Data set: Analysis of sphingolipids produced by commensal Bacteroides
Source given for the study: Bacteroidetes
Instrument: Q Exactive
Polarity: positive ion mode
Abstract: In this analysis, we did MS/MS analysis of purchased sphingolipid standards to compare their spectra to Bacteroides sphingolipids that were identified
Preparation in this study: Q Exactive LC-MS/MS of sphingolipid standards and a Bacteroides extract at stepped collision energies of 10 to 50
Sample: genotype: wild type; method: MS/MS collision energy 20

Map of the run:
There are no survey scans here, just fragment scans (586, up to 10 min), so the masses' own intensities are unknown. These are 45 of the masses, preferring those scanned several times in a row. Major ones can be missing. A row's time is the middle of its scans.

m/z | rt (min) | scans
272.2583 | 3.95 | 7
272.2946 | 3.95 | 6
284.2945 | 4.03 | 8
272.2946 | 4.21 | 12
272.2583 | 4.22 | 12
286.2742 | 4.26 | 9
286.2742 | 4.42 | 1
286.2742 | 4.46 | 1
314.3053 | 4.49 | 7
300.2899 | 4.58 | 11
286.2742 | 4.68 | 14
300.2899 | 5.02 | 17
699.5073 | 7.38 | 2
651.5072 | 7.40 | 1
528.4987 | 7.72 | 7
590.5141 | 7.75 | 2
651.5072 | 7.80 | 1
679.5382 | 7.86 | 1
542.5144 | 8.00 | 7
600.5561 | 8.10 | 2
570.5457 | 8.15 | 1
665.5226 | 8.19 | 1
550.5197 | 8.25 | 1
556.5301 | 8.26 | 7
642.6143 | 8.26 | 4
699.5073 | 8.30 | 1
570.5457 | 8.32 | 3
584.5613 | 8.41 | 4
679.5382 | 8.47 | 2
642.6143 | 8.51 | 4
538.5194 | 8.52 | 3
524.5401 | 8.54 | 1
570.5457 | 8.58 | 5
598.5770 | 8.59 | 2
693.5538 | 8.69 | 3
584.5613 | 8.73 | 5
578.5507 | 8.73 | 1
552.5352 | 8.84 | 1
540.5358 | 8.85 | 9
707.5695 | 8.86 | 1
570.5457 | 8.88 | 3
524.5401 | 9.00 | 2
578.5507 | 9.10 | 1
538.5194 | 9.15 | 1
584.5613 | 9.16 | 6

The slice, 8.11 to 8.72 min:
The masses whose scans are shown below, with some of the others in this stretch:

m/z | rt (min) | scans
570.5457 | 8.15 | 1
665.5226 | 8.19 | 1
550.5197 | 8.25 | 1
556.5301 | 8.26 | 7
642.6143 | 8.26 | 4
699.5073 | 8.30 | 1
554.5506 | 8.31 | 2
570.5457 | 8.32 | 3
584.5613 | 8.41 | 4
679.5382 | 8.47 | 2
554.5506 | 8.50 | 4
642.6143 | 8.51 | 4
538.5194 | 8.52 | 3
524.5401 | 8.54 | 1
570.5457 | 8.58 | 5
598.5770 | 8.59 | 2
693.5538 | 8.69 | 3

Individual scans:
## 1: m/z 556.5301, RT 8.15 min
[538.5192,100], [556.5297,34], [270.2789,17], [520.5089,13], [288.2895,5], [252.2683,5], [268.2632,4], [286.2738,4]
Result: C34H70NO4+; most likely C34H69NO4 as [M+H]+. No structure assigned. Likely class: Sphingolipids.
Annotated peaks:
  556.5297 C34H70NO4+ precursor
  538.5192 C34H68NO3+
  520.5089 C34H66NO2+
  288.2895 C17H38NO2+
  286.2738 C17H36NO2+
  270.2789 C17H36NO+
  268.2632 C17H34NO+
  252.2683 C17H34N+

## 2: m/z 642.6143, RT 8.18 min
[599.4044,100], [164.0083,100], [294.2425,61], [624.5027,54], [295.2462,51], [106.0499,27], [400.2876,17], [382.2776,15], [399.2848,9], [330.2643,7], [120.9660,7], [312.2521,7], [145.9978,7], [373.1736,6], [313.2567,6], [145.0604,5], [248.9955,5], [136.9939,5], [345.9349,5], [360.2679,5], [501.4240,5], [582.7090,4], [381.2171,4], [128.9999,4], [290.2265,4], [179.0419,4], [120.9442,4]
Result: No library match. No confident formula. Low-mass fragments fit 145.0604 C5H9N2O3+, 106.0499 C3H8NO3+.

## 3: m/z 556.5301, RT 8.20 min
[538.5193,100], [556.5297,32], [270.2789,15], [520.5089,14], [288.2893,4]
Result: C34H70NO4+; most likely C34H69NO4 as [M+H]+. No structure assigned. Likely class: Sphingolipids.
Annotated peaks:
  556.5297 C34H70NO4+ precursor
  538.5193 C34H68NO3+
  520.5089 C34H66NO2+
  288.2893 C17H38NO2+
  270.2789 C17H36NO+

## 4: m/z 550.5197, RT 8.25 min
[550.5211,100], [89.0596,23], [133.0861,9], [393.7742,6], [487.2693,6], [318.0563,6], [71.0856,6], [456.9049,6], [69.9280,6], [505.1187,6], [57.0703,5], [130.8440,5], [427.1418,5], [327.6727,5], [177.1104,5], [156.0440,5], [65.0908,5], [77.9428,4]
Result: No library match. No confident formula. Low-mass fragments fit 133.0861 C6H13O3+, 89.0596 C4H9O2+, 71.0856 C5H11+. Often a marker: 133.0861 (polyethylene glycol unit), 89.0596 (polyethylene glycol unit); isomers are possible.

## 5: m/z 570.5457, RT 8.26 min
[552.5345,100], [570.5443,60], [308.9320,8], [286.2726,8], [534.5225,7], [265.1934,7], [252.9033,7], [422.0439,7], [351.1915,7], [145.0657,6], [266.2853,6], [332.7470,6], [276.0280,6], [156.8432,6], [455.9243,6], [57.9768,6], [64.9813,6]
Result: C35H72NO4+; most likely C35H71NO4 as [M+H]+. No structure assigned. Likely class: Sphingolipids.
Annotated peaks:
  570.5443 C35H72NO4+ precursor
  552.5345 C35H70NO3+
  534.5225 C35H68NO2+

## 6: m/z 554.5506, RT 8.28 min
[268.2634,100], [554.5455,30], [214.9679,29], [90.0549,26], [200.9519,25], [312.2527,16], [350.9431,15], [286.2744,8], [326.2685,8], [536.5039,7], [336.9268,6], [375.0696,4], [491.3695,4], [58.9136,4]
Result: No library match. Ranked ion formulas (unconfirmed): C35H72NO3+, score 0.19. Low-mass fragments fit 90.0549 C3H8NO2+.

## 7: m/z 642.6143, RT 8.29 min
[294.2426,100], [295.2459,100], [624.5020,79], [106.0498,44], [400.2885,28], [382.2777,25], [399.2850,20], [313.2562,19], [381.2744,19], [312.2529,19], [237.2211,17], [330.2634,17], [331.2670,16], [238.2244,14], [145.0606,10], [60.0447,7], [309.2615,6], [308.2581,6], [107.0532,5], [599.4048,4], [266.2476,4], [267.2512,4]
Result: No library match. No confident formula. Low-mass fragments fit 145.0606 C5H9N2O3+, 106.0498 C3H8NO3+, 60.0447 C2H6NO+.

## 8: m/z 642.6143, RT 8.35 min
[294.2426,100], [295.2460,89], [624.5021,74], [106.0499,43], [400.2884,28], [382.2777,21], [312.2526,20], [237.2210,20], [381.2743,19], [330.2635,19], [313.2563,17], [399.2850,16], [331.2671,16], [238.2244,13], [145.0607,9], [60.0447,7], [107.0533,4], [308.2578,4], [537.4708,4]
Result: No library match. No confident formula. Low-mass fragments fit 145.0607 C5H9N2O3+, 106.0499 C3H8NO3+, 60.0447 C2H6NO+.

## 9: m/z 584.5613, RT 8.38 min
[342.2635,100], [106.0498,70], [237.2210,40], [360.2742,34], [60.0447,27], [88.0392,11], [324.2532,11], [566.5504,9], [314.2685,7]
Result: Composition C36H74NO4+; not identified further. This scan alone may not settle the call.
Annotated peaks:
  566.5504 C36H72NO3+
  314.2685 C18H36NO3+
  237.2210 C16H29O+
  106.0498 C3H8NO3+
  88.0392 C3H6NO2+
  60.0447 C2H6NO+

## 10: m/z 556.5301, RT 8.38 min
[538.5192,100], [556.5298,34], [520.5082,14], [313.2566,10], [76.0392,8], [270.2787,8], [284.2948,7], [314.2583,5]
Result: C34H70NO4+; most likely C34H69NO4 as [M+H]+. No structure assigned. Likely class: Sphingolipids.
Annotated peaks:
  556.5298 C34H70NO4+ precursor
  538.5192 C34H68NO3+
  520.5082 C34H66NO2+
  284.2948 C18H38NO+
  270.2787 C17H36NO+
  76.0392 C2H6NO2+

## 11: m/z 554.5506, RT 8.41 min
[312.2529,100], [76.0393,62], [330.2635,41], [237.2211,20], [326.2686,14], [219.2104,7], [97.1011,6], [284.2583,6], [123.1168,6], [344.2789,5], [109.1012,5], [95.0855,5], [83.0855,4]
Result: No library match. No confident formula. Low-mass fragments fit 123.1168 C9H15+, 97.1011 C7H13+, 76.0393 C2H6NO2+.

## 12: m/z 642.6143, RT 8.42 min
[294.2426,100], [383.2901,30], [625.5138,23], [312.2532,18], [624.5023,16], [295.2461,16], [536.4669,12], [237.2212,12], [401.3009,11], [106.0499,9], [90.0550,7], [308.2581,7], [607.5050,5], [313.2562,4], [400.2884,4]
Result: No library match. No confident formula. Low-mass fragments fit 106.0499 C3H8NO3+, 90.0550 C3H8NO2+.

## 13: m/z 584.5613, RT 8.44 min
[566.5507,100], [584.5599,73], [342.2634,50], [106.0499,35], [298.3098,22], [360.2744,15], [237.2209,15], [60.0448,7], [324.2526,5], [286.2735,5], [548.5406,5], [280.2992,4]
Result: C36H74NO4+; most likely C36H73NO4 as [M+H]+. No structure assigned. Likely class: Sphingolipids.
Annotated peaks:
  584.5599 C36H74NO4+ precursor
  566.5507 C36H72NO3+
  548.5406 C36H70NO2+
  298.3098 C19H40NO+
  286.2735 C17H36NO2+
  280.2992 C19H38N+
  237.2209 C16H29O+
  106.0499 C3H8NO3+
  60.0448 C2H6NO+

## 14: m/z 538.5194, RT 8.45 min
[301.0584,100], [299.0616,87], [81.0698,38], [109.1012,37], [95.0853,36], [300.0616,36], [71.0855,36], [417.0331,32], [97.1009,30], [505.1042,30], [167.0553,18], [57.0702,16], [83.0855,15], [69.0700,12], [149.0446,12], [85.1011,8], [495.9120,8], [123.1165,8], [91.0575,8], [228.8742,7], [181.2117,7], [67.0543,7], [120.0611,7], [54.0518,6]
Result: Composition C34H68NO3+; not identified further. This ion alone may not settle the call.

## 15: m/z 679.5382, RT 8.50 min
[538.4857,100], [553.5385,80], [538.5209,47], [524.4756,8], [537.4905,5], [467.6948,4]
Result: Ion formula probably C36H76N2O7P+. This scan alone may not settle the call.

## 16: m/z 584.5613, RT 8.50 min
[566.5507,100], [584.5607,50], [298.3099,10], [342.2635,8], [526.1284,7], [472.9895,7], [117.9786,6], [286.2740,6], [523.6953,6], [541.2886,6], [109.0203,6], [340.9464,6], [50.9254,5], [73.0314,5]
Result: Likely the lipid Cer 36:0;O3 (C36H73NO4, [M+H]+).
Annotated peaks:
  584.5607 C36H74NO4+ precursor
  566.5507 C36H72NO3+
  298.3099 C19H40NO+
  286.2740 C17H36NO2+

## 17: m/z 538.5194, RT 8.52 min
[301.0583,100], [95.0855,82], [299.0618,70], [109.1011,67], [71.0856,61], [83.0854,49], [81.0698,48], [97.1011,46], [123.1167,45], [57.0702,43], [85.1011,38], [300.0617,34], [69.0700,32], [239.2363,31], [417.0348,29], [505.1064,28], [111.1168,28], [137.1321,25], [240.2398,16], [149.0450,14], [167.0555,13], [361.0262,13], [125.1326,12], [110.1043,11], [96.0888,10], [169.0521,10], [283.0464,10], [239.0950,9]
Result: Ion formula probably C34H68NO3+. This ion alone may not settle the call.
Annotated peaks:
  239.2363 C16H31O+
  137.1321 C10H17+
  125.1326 C9H17+
  123.1167 C9H15+
  111.1168 C8H15+
  109.1011 C8H13+
  97.1011 C7H13+
  95.0855 C7H11+
  85.1011 C6H13+
  83.0854 C6H11+
  81.0698 C6H9+
  71.0856 C5H11+
  69.0700 C5H9+
  57.0702 C4H9+

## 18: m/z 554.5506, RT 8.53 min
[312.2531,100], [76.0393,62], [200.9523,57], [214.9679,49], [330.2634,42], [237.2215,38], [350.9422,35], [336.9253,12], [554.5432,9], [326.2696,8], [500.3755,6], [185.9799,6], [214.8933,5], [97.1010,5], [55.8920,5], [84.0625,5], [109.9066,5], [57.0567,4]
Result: Composition C35H72NO3+; not identified further. This scan alone may not settle the call. Some main peaks are unassigned, so the spectrum may be mixed.

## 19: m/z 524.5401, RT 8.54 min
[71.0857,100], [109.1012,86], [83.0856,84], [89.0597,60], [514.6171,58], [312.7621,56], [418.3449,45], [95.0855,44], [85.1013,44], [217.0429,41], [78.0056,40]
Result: C34H70NO2+; most likely C34H66O2 as [M+NH4]+. No structure assigned.
Annotated peaks:
  109.1012 C8H13+
  95.0855 C7H11+
  85.1013 C6H13+
  83.0856 C6H11+
  71.0857 C5H11+
Possible structures for C34H66O2 [M+NH4]+ (probability):
  1-O-hexadecyl (9Z)-octadecenoate, CCCCCCCCC=CCCCCCCCC(=O)OCCCCCCCCCCCCCCCC (0.35)
  Oleyl palmitate, CCCCCCCCC=CCCCCCCCCOC(=O)CCCCCCCCCCCCCCC (0.04)
  something else (0.61)

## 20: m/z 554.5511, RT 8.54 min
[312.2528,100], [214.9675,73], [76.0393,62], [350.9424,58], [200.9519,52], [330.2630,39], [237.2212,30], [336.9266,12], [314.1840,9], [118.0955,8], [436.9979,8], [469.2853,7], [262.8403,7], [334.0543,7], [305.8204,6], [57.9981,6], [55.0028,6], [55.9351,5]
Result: Composition C35H72NO3+; not identified further. This scan alone may not settle the call. Some main peaks are unassigned, so the spectrum may be mixed.

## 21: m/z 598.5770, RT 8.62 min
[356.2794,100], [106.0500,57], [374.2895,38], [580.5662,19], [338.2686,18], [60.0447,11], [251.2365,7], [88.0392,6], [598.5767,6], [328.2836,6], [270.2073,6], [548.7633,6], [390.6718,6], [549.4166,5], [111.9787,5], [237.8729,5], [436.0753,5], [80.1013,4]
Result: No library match. No confident formula. Neutral losses: H2O to 580.5662. Low-mass fragments fit 106.0500 C3H8NO3+, 88.0392 C3H6NO2+, 60.0447 C2H6NO+.

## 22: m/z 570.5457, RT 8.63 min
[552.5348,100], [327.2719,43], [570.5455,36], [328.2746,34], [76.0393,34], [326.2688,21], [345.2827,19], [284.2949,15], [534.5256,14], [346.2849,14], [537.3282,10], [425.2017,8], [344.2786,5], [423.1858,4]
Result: Likely the lipid Cer 35:0;O3 (C35H71NO4, [M+H]+).
Annotated peaks:
  570.5455 C35H72NO4+ precursor
  552.5348 C35H70NO3+
  344.2786 C19H38NO4+
  284.2949 C18H38NO+
  76.0393 C2H6NO2+

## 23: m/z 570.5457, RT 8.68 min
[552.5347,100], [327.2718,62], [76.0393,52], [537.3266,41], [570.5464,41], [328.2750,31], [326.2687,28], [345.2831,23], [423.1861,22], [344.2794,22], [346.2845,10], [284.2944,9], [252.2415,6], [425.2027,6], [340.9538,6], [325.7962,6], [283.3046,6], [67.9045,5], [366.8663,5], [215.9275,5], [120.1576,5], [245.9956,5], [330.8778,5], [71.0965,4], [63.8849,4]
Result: Likely the lipid Cer 35:0;O3 (C35H71NO4, [M+H]+).

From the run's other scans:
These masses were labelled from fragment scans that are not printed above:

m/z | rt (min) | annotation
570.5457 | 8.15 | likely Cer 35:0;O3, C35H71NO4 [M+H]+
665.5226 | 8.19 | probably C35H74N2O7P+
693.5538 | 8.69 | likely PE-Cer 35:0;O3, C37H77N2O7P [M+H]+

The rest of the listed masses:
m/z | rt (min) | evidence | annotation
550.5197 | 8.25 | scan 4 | unknown
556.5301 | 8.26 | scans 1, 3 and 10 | probably C34H69NO4 [M+H]+
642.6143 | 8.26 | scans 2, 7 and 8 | unknown
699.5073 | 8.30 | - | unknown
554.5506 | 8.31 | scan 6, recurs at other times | unknown (perhaps background, or a peak's tail)
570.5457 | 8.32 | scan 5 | probably C35H71NO4 [M+H]+
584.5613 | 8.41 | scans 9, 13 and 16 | likely Cer 36:0;O3, C36H73NO4 [M+H]+
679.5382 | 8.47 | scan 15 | tentatively C36H76N2O7P+
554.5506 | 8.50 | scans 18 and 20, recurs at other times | probably C35H72NO3+ (the spectrum may be mixed) (perhaps background, or a peak's tail)
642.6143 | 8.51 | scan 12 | unknown
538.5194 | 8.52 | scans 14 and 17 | probably C34H68NO3+
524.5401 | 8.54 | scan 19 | probably C34H66O2 [M+NH4]+
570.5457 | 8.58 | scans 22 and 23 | likely Cer 35:0;O3, C35H71NO4 [M+H]+
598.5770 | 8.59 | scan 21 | unknown